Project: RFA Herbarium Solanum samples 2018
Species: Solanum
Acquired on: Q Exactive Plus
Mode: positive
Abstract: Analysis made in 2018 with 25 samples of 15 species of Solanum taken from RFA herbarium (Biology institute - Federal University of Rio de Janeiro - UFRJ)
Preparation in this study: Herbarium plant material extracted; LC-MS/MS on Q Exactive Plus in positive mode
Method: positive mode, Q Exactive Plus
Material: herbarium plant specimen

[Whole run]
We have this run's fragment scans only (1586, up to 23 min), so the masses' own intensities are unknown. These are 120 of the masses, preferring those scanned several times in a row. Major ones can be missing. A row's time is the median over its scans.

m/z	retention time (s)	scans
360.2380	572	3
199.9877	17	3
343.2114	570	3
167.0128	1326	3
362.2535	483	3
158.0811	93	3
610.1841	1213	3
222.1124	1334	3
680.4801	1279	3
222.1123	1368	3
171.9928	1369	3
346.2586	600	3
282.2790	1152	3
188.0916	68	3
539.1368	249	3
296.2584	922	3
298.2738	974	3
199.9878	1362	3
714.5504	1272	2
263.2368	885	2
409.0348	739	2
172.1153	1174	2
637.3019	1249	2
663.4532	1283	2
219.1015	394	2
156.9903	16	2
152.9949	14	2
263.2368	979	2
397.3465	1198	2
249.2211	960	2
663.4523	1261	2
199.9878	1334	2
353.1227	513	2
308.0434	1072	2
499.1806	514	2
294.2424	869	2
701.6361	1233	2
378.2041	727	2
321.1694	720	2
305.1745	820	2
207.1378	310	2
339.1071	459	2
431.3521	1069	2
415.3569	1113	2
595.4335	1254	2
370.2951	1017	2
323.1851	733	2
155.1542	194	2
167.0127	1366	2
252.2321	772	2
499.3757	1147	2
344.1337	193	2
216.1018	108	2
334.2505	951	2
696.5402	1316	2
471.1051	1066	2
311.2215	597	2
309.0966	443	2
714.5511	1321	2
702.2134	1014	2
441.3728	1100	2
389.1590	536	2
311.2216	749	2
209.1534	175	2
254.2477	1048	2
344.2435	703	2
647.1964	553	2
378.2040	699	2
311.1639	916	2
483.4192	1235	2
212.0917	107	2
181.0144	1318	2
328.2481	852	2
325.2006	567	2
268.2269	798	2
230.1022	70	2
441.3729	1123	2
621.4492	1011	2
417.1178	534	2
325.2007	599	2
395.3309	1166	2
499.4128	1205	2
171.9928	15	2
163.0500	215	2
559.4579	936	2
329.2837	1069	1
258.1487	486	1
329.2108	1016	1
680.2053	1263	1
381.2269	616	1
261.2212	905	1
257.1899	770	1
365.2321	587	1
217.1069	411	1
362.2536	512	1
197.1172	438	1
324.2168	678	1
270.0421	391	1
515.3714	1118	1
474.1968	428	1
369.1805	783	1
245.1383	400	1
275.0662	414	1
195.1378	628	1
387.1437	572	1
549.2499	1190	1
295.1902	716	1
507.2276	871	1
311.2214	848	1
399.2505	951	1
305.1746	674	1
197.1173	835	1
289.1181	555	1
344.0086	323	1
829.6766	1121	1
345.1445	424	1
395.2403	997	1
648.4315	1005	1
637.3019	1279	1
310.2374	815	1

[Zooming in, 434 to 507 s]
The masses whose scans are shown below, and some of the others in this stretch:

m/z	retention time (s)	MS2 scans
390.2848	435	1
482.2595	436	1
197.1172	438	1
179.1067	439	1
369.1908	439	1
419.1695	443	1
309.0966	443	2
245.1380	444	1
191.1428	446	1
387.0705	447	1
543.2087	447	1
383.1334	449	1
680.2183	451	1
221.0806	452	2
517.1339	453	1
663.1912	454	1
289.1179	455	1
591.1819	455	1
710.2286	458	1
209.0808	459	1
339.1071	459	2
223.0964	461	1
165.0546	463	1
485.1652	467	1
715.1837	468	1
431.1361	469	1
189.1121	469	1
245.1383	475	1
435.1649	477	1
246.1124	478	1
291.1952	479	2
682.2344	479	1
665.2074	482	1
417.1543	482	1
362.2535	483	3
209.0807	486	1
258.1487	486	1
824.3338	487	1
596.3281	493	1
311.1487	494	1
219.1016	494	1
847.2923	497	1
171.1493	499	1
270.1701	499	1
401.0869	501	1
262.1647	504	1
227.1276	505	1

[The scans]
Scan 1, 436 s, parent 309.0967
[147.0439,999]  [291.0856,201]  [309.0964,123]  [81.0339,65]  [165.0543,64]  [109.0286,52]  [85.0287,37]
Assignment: Composition C15H17O7+; not identified further. Class: Cinnamic acids and derivatives.
Assigned peaks: 309.0964 precursor; 291.0856 C15H15O6+ (loss of H2O); 165.0543 C9H9O3+ (loss of C6H8O4); 147.0439 C9H7O2+ (loss of C6H10O5); 109.0286 C6H5O2+; 81.0339 C5H5O+

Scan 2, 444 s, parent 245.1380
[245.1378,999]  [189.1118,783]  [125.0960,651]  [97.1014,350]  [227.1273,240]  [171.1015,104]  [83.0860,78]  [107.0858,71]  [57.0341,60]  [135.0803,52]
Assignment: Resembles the [M+H]+ spectrum of Diethyl 2-methyl-3-oxosuccinate (CCOC(=O)C(=O)C(C)C(=O)OCC, m/z 203.0914); the precursor differs by +C3H6. Formula C12H20O5, [M+H]+. The formula is firmer than the structure.
Assigned peaks: 245.1378 precursor; 189.1118 C9H17O4+ (loss of C3H4O); 171.1015 C9H15O3+ (loss of C3H6O2); 135.0803 C9H11O+; 125.0960 C8H13O+ (loss of C4H8O4); 107.0858 C8H11+ (loss of C4H10O5); 97.1014 C7H13+ (loss of C5H8O5); 83.0860 C6H11+ (loss of C6H10O5); 57.0341 C3H5O+ (loss of C9H16O4)

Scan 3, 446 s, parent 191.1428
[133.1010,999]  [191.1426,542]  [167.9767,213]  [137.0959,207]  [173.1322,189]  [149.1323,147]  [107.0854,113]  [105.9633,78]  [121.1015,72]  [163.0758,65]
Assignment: Composition C13H19O+; not identified further.
Assigned peaks: 191.1426 precursor; 173.1322 C13H17+ (loss of H2O); 149.1323 C11H17+ (loss of C2H2O); 137.0959 C9H13O+ (loss of C4H6); 133.1010 C10H13+ (loss of C3H6O); 121.1015 C9H13+ (loss of C4H6O); 107.0854 C8H11+ (loss of C5H8O)

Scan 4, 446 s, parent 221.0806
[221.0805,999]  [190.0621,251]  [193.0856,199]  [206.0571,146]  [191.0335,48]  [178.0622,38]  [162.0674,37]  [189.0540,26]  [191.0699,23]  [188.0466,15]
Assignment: Composition C12H13O4+; not identified further. Class: Cinnamic acids and derivatives. Possibly formed in the source.
Assigned peaks: 221.0805 precursor; 206.0571 C11H10O4+•; 193.0856 C11H13O3+ (loss of CO); 191.0699 C11H11O3+ (loss of CH2O); 191.0335 C10H7O4+ (loss of C2H6); 190.0621 C11H10O3+•; 189.0540 C11H9O3+ (loss of CH4O); 178.0622 C10H10O3+•; 162.0674 C10H10O2+•

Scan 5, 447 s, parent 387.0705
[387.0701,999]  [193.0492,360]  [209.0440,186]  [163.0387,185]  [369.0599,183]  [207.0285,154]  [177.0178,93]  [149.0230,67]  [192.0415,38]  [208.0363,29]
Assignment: Best ion formula, uncertain: C19H15O9+.
Assigned peaks: 387.0701 precursor; 369.0599 C19H13O8+ (loss of H2O); 209.0440 C10H9O5+ (loss of C9H6O4); 207.0285 C10H7O5+ (loss of C9H8O4); 193.0492 C10H9O4+ (loss of C9H6O5); 192.0415 C10H8O4+•; 177.0178 C9H5O4+; 163.0387 C9H7O3+; 149.0230 C8H5O3+

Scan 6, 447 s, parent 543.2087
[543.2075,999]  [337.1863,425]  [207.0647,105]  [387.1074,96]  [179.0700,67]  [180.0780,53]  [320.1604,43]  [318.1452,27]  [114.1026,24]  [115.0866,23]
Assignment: Fragments with one fitting formula: 115.0866 C5H11N2O+, 114.1026 C5H12N3+. Ranked ion formulas (unconfirmed): C26H31N4O9+, score 0.10. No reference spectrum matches.

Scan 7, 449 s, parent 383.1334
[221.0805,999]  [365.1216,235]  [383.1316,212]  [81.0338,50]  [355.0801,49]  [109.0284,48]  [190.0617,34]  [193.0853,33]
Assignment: Composition C18H23O9+; not identified further. Class: Cinnamic acids and derivatives.
Assigned peaks: 383.1316 precursor; 221.0805 C12H13O4+ (loss of C6H10O5); 109.0284 C6H5O2+; 81.0338 C5H5O+

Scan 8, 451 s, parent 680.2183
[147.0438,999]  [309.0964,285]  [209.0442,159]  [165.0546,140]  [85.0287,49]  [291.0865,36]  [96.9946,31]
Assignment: Best ion formula, uncertain: C31H38NO16+.
Assigned peaks: 309.0964 C15H17O7+; 209.0442 C10H9O5+; 165.0546 C9H9O3+; 147.0438 C9H7O2+; 85.0287 C4H5O2+

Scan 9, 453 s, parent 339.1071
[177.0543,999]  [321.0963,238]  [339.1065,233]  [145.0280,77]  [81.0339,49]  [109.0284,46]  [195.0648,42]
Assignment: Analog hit: Glucopyranose, 1-O-[(2E)-3-(2-hydroxyphenyl)-1-oxo-2-propen-1-yl]- | O=C(C=Cc1ccccc1O)OC1OC(CO)C(O)C(O)C1O | [M+H-H2O]+ | delta +30.0106 | +CH2O. Ion formula C16H19O8+. The link is tentative.
Assigned peaks: 339.1065 precursor; 321.0963 C16H17O7+ (loss of H2O); 195.0648 C10H11O4+ (loss of C6H8O4); 177.0543 C10H9O3+ (loss of C6H10O5); 109.0284 C6H5O2+; 81.0339 C5H5O+

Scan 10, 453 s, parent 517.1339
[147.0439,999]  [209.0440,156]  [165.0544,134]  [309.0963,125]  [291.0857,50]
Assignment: Composition C25H25O12+; not identified further.
Assigned peaks: 309.0963 C15H17O7+; 291.0857 C15H15O6+; 209.0440 C10H9O5+; 165.0544 C9H9O3+; 147.0439 C9H7O2+

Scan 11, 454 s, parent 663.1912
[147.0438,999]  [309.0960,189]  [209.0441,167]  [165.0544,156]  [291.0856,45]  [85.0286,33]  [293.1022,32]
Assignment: Composition C31H35O16+; not identified further.
Assigned peaks: 309.0960 C15H17O7+; 291.0856 C15H15O6+; 209.0441 C10H9O5+; 165.0544 C9H9O3+; 147.0438 C9H7O2+

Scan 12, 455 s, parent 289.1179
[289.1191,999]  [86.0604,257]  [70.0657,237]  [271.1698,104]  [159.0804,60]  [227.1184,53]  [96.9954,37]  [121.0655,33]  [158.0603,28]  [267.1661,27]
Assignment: Best ion formula, uncertain: C15H17N2O4+.
Assigned peaks: 289.1191 precursor; 227.1184 C14H15N2O+ (loss of CH2O3); 159.0804 C11H11O+ (loss of C4H6N2O3); 158.0603 C10H8NO+ (loss of C5H9NO3); 121.0655 C8H9O+ (loss of C7H8N2O3); 86.0604 C4H8NO+; 70.0657 C4H8N+

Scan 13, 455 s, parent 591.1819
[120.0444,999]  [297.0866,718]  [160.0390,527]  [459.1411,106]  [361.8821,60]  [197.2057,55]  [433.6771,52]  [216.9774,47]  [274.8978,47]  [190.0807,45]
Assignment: Mass differences fit C5H8O4 to 459.1411. Ranked ion formulas (unconfirmed): C27H31N2O13+, score 0.24. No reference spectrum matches.

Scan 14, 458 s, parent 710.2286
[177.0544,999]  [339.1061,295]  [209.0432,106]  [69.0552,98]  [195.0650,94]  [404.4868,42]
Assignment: C32H40NO17+; most likely C32H36O17 as [M+NH4]+. No structure assigned.
Assigned peaks: 195.0650 C10H11O4+; 177.0544 C10H9O3+

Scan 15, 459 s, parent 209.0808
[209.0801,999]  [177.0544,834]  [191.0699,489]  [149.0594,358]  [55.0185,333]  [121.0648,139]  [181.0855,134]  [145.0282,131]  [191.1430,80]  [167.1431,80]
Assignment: C11H12O4, [M+H]+: Sinapaldehyde or an isomer (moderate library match). Oc1c(OC)cc(C=CC=O)cc1OC. Belongs to Benzenoids / Phenols.
Assigned peaks: 209.0801 precursor; 191.0699 C11H11O3+ (loss of H2O); 177.0544 C10H9O3+ (loss of CH4O); 149.0594 C9H9O2+ (loss of C2H4O2); 145.0282 C9H5O2+; 121.0648 C8H9O+ (loss of C3H4O3); 55.0185 C3H3O+ (loss of C8H10O3)

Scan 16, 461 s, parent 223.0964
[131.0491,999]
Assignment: Composition C12H15O4+; not identified further.
Structure candidates for C12H14O4 [M+H]+, most likely first: 2,3-dihydroxypropyl (E)-3-phenylprop-2-enoate, O=C(C=Cc1ccccc1)OCC(O)CO (0.21); coniferyl acetate, COc1cc(C=CCOC(C)=O)ccc1O (0.09); 4-(4-hydroxy-3,5-dimethoxyphenyl)but-3-en-2-one, COc1cc(C=CC(C)=O)cc(OC)c1O (0.06); something else (0.64)
Assigned peaks: 131.0491 C9H7O+ (loss of C3H8O3)

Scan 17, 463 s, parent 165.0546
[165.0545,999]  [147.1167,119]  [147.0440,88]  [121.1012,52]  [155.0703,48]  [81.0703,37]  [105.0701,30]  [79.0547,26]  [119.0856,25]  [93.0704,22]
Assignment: Best ion formula, uncertain: C9H9O3+.

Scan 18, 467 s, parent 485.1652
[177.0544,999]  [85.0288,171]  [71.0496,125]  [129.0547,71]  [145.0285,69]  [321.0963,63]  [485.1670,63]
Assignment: Composition C22H29O12+; not identified further.
Assigned peaks: 485.1670 precursor; 321.0963 C16H17O7+ (loss of C6H12O5); 177.0544 C10H9O3+; 145.0285 C9H5O2+; 129.0547 C6H9O3+; 85.0288 C4H5O2+; 71.0496 C4H7O+

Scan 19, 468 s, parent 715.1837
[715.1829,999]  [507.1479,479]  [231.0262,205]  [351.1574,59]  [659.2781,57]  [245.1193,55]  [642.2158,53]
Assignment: Best ion formula, uncertain: C32H36NaO17+.
Assigned peaks: 715.1829 precursor; 507.1479 C22H28NaO12+; 351.1574 C20H24NaO4+; 231.0262 C10H8NaO5+

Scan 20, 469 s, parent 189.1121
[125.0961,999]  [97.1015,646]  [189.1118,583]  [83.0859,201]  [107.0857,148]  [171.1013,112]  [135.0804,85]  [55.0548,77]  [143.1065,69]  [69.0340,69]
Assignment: Neutral formula C9H16O4 ([M+H]+); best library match Azelaic acid, SMILES O=C(O)CCCCCCCC(=O)O. In shorthand, FA 9:1;O2. (Lipids and lipid-like molecules > Fatty Acyls).
Assigned peaks: 189.1118 precursor; 171.1013 C9H15O3+ (loss of H2O); 143.1065 C8H15O2+ (loss of CH2O2); 135.0804 C9H11O+ (loss of 3 H2O); 125.0961 C8H13O+ (loss of CH2O2 + H2O); 107.0857 C8H11+; 97.1015 C7H13+ (loss of C2H4O4); 83.0859 C6H11+ (loss of C3H6O4); 69.0340 C4H5O+ (loss of C5H12O3); 55.0548 C4H7+ (loss of C5H10O4)

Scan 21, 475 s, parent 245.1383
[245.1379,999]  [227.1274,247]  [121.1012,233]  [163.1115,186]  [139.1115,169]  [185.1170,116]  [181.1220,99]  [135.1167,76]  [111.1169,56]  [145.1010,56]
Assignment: C12H21O5+; most likely C12H20O5 as [M+H]+. No structure assigned.
Structure candidates for C12H20O5 [M+H]+, most likely first: Pandangolide 1a, CC1CCCCCC(O)C(=O)C(O)CC(=O)O1 (0.09); 6-[5-(carboxymethyl)oxolan-2-yl]hexanoic acid, O=C(O)CCCCCC1CCC(CC(=O)O)O1 (0.05); O=C(O)CCCCCCCC1OC(=O)CC1O (0.03); something else (0.83)
Assigned peaks: 245.1379 precursor; 227.1274 C12H19O4+ (loss of H2O); 185.1170 C10H17O3+ (loss of C2H4O2); 181.1220 C11H17O2+ (loss of CH2O2 + H2O); 163.1115 C11H15O+; 145.1010 C11H13+; 139.1115 C9H15O+ (loss of C3H6O4); 135.1167 C10H15+ (loss of C2H6O5); 121.1012 C9H13+ (loss of C3H8O5); 111.1169 C8H15+ (loss of C4H6O5)

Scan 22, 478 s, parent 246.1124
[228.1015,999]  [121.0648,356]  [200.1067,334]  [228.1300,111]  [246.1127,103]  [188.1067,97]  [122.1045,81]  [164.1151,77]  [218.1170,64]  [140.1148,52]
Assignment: Composition C14H16NO3+; not identified further.
Assigned peaks: 246.1127 precursor; 228.1015 C14H14NO2+ (loss of H2O); 218.1170 C13H16NO2+ (loss of CO); 200.1067 C13H14NO+ (loss of CH2O2); 188.1067 C12H14NO+ (loss of C2H2O2); 121.0648 C8H9O+ (loss of C6H7NO2)

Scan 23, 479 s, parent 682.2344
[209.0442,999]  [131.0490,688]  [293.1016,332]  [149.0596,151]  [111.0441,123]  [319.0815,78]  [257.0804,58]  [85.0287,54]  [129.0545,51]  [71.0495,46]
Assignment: Best ion formula, uncertain: C31H40NO16+. Another ion of the same compound would help confirm this.
Assigned peaks: 319.0815 C16H15O7+; 293.1016 C15H17O6+; 257.0804 C15H13O4+; 209.0442 C10H9O5+; 149.0596 C9H9O2+; 131.0490 C9H7O+; 129.0545 C6H9O3+; 111.0441 C6H7O2+; 85.0287 C4H5O2+; 71.0495 C4H7O+

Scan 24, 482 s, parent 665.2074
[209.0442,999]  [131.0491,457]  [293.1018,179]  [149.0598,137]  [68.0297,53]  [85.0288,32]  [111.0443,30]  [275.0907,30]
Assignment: Best ion formula, uncertain: C31H37O16+.
Assigned peaks: 293.1018 C15H17O6+; 209.0442 C10H9O5+; 149.0598 C9H9O2+; 131.0491 C9H7O+

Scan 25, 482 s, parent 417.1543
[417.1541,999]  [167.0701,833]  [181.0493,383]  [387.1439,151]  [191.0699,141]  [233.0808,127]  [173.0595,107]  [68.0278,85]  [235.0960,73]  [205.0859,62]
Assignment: [M+H-H2O]+ of C22H26O9; best candidate, uncertain: Ciwujiatone, COc1cc(C(=O)C2COC(c3cc(OC)c(O)c(OC)c3)C2CO)cc(OC)c1O. Class: Furanoid lignans.
Structure candidates for C22H26O9 [M+H-H2O]+, most likely first: Ciwujiatone, COc1cc(C(=O)C2COC(c3cc(OC)c(O)c(OC)c3)C2CO)cc(OC)c1O (0.59); COc1cc(C2OCC3C2COC3(O)c2cc(OC)c(O)c(OC)c2)cc(OC)c1O (in silico) (0.03); something else (0.38)
Assigned peaks: 417.1541 precursor; 387.1439 C21H23O7+ (loss of CH2O); 235.0960 C13H15O4+ (loss of C9H10O4); 233.0808 C13H13O4+ (loss of C9H12O4); 205.0859 C12H13O3+; 191.0699 C11H11O3+; 181.0493 C9H9O4+; 173.0595 C11H9O2+; 167.0701 C9H11O3+

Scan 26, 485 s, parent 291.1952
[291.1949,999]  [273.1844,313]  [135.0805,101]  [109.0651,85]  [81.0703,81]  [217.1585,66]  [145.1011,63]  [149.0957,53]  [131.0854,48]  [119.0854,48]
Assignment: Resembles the [M+H-2H2O]+ spectrum of FA 18:2;O3 (m/z 293.2111); the precursor differs by -H2. Ion formula C18H27O3+. Treat the relationship as a lead only.
Assigned peaks: 291.1949 precursor; 273.1844 C18H25O2+ (loss of H2O); 149.0957 C10H13O+ (loss of C8H14O2); 145.1011 C11H13+ (loss of C7H14O3); 135.0805 C9H11O+ (loss of C9H16O2); 131.0854 C10H11+ (loss of C8H16O3); 119.0854 C9H11+ (loss of C9H16O3); 109.0651 C7H9O+ (loss of C11H18O2); 81.0703 C6H9+

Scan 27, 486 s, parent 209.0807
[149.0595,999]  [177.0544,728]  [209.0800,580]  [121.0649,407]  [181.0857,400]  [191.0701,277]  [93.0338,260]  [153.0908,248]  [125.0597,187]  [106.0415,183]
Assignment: Composition C11H13O4+; not identified further.
Assigned peaks: 209.0800 precursor; 191.0701 C11H11O3+ (loss of H2O); 181.0857 C10H13O3+ (loss of CO); 177.0544 C10H9O3+ (loss of CH4O); 153.0908 C9H13O2+ (loss of C2O2); 149.0595 C9H9O2+ (loss of C2H4O2); 125.0597 C7H9O2+ (loss of C4H4O2); 121.0649 C8H9O+ (loss of C3H4O3); 106.0415 C7H6O+•; 93.0338 C6H5O+ (loss of C5H8O3)

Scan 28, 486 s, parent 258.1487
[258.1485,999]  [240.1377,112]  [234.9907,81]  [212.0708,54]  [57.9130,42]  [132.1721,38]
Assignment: Composition C16H20NO2+; not identified further.

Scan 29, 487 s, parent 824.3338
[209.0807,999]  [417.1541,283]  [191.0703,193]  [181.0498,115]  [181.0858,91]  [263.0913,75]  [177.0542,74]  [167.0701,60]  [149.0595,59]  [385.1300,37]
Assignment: C39H54NO18+; most likely C39H50O18 as [M+NH4]+. No structure assigned. Class: Lignan glycosides.
Structure candidates for C39H50O18 [M+NH4]+, most likely first: COc1cc(C2OCC3C(c4cc(OC)c(OC(CO)C(O)c5cc(OC)c(OC6OC(CO)C(O)C(O)C6O)c(OC)c5)c(OC)c4)OCC23)cc(OC)c1O (0.09); COc1cc(C(O)C(CO)Oc2c(OC)cc(C3OCC4C(c5cc(OC)c(OC6OC(CO)C(O)C(O)C6O)c(OC)c5)OCC34)cc2OC)cc(OC)c1O (0.07); something else (0.84)
Assigned peaks: 417.1541 C22H25O8+; 263.0913 C14H15O5+; 209.0807 C11H13O4+; 191.0703 C11H11O3+; 181.0858 C10H13O3+; 181.0498 C9H9O4+; 177.0542 C10H9O3+; 167.0701 C9H11O3+; 149.0595 C9H9O2+

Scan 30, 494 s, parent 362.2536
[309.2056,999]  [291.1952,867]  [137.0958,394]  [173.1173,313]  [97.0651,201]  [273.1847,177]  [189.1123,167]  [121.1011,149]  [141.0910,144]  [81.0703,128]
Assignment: C18H36NO6+; most likely C18H32O6 as [M+NH4]+. No structure assigned.
Assigned peaks: 309.2056 C18H29O4+ (loss of 2 H2O + NH3); 291.1952 C18H27O3+; 273.1847 C18H25O2+; 189.1123 C9H17O4+ (loss of C9H19NO2); 173.1173 C9H17O3+ (loss of C9H19NO3); 141.0910 C8H13O2+; 137.0958 C9H13O+; 121.1011 C9H13+; 97.0651 C6H9O+; 81.0703 C6H9+

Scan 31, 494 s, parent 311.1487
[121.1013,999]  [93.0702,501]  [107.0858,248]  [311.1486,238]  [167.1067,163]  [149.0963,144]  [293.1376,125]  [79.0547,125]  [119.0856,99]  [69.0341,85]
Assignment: Composition C16H23O6+; not identified further.
Assigned peaks: 311.1486 precursor; 293.1376 C16H21O5+ (loss of H2O); 167.1067 C10H15O2+ (loss of C6H8O4); 149.0963 C10H13O+ (loss of C6H10O5); 121.1013 C9H13+ (loss of C7H10O6); 119.0856 C9H11+ (loss of C7H12O6); 107.0858 C8H11+; 93.0702 C7H9+; 79.0547 C6H7+; 69.0341 C4H5O+

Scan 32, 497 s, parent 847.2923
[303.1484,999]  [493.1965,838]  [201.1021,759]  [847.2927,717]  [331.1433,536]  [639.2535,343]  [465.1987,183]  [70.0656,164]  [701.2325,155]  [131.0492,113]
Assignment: Fragments with one fitting formula: 70.0656 C4H8N+. Often a marker: 70.0656 (proline immonium); isomers are possible. Formula: undetermined. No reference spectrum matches.

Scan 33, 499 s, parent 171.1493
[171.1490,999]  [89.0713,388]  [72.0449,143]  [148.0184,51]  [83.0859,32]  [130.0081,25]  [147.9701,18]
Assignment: C9H19N2O+; most likely C9H18N2O as [M+H]+. No structure assigned.
Structure candidates for C9H18N2O [M+H]+, most likely first: 3-Cyclohexyl-1,1-dimethylurea, CN(C)C(=O)NC1CCCCC1 (0.49); something else (0.51)
Assigned peaks: 171.1490 precursor; 89.0713 C3H9N2O+ (loss of C6H10); 83.0859 C6H11+ (loss of C3H8N2O); 72.0449 C3H6NO+ (loss of C6H13N)

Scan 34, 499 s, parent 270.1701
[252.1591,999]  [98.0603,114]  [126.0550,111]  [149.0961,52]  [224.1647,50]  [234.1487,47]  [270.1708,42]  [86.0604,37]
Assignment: C14H24NO4+; most likely C14H23NO4 as [M+H]+. No structure assigned.
Structure candidates for C14H23NO4 [M+H]+, most likely first: O=C(O)CCCCCCCC(=O)CN1CCCC1=O (in silico) (0.14); something else (0.86)
Assigned peaks: 270.1708 precursor; 252.1591 C14H22NO3+ (loss of H2O); 234.1487 C14H20NO2+ (loss of 2 H2O); 224.1647 C13H22NO2+ (loss of CH2O2); 149.0961 C10H13O+ (loss of C4H11NO3); 126.0550 C6H8NO2+ (loss of C8H16O2); 98.0603 C5H8NO+ (loss of C9H16O3)

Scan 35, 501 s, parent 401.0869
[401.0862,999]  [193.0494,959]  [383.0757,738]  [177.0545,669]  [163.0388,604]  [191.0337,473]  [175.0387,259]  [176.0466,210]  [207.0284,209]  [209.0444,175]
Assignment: Composition C20H17O9+; not identified further.
Assigned peaks: 401.0862 precursor; 383.0757 C20H15O8+ (loss of H2O); 209.0444 C10H9O5+ (loss of C10H8O4); 207.0284 C10H7O5+ (loss of C10H10O4); 193.0494 C10H9O4+; 191.0337 C10H7O4+; 177.0545 C10H9O3+; 176.0466 C10H8O3+•; 175.0387 C10H7O3+; 163.0388 C9H7O3+

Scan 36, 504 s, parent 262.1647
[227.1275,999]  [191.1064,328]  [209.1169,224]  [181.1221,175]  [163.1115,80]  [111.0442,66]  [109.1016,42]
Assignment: Composition C12H24NO5+; not identified further.
Assigned peaks: 227.1275 C12H19O4+ (loss of H2O + NH3); 209.1169 C12H17O3+ (loss of 2 H2O + NH3); 191.1064 C12H15O2+; 181.1221 C11H17O2+; 163.1115 C11H15O+; 111.0442 C6H7O2+; 109.1016 C8H13+ (loss of C4H11NO5)

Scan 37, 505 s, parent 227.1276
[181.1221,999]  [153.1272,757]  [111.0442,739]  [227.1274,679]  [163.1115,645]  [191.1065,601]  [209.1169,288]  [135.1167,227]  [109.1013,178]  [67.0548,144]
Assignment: Composition C12H19O4+; not identified further.
Assigned peaks: 227.1274 precursor; 209.1169 C12H17O3+ (loss of H2O); 191.1065 C12H15O2+ (loss of 2 H2O); 181.1221 C11H17O2+ (loss of CH2O2); 163.1115 C11H15O+ (loss of CH2O2 + H2O); 153.1272 C10H17O+ (loss of C2H2O3); 135.1167 C10H15+ (loss of C2H4O4); 111.0442 C6H7O2+ (loss of C6H12O2); 109.1013 C8H13+ (loss of C4H6O4); 67.0548 C5H7+ (loss of C7H12O4)

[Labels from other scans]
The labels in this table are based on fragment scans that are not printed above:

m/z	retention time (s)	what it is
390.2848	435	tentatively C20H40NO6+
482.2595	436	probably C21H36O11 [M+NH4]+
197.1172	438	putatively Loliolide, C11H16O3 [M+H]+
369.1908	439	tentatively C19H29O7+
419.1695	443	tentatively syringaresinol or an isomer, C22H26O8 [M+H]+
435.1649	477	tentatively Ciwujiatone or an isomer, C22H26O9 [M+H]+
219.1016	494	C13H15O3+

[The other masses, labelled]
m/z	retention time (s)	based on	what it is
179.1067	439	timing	probably [M+H-H2O]+ of the molecule that gives 197.1172 (putatively Loliolide)
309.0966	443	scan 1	C15H17O7+
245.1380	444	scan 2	probably C12H20O5 [M+H]+
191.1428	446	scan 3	C13H19O+
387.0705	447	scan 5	tentatively C19H15O9+
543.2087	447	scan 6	no label
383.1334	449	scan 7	C18H23O9+
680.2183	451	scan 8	tentatively C31H38NO16+
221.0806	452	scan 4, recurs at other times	C12H13O4+ (perhaps background, or a peak's tail)
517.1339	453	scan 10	C25H25O12+
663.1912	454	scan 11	C31H35O16+
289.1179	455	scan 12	tentatively C15H17N2O4+
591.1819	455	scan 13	no label
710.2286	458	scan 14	probably C32H36O17 [M+NH4]+
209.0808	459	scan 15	tentatively Sinapaldehyde or an isomer, C11H12O4 [M+H]+
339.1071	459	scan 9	C16H19O8+
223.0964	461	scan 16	C12H15O4+
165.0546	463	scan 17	tentatively C9H9O3+
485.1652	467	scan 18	C22H29O12+
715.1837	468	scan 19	tentatively C32H36NaO17+
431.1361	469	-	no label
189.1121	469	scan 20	putatively Azelaic acid, C9H16O4 [M+H]+
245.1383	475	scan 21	probably C12H20O5 [M+H]+
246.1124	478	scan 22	C14H16NO3+
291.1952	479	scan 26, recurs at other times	C18H27O3+ (perhaps background, or a peak's tail)
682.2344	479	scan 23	tentatively C31H40NO16+
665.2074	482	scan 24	tentatively C31H37O16+
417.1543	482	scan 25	tentatively Ciwujiatone, C22H26O9 [M+H-H2O]+
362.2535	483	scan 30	probably C18H32O6 [M+NH4]+
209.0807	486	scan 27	C11H13O4+
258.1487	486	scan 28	probably C16H20NO2+
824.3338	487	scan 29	probably C39H50O18 [M+NH4]+
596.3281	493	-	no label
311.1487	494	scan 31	C16H23O6+
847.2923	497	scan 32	no label
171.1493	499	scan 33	probably C9H18N2O [M+H]+
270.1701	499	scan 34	probably C14H23NO4 [M+H]+
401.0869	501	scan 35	C20H17O9+
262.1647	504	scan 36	C12H24NO5+
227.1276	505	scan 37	C12H19O4+

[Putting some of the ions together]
- At 438 s, 2 masses probably come from one molecule, putatively Loliolide (C11H16O3): 197.1172 [M+H]+ and 179.1067 [M+H-H2O]+.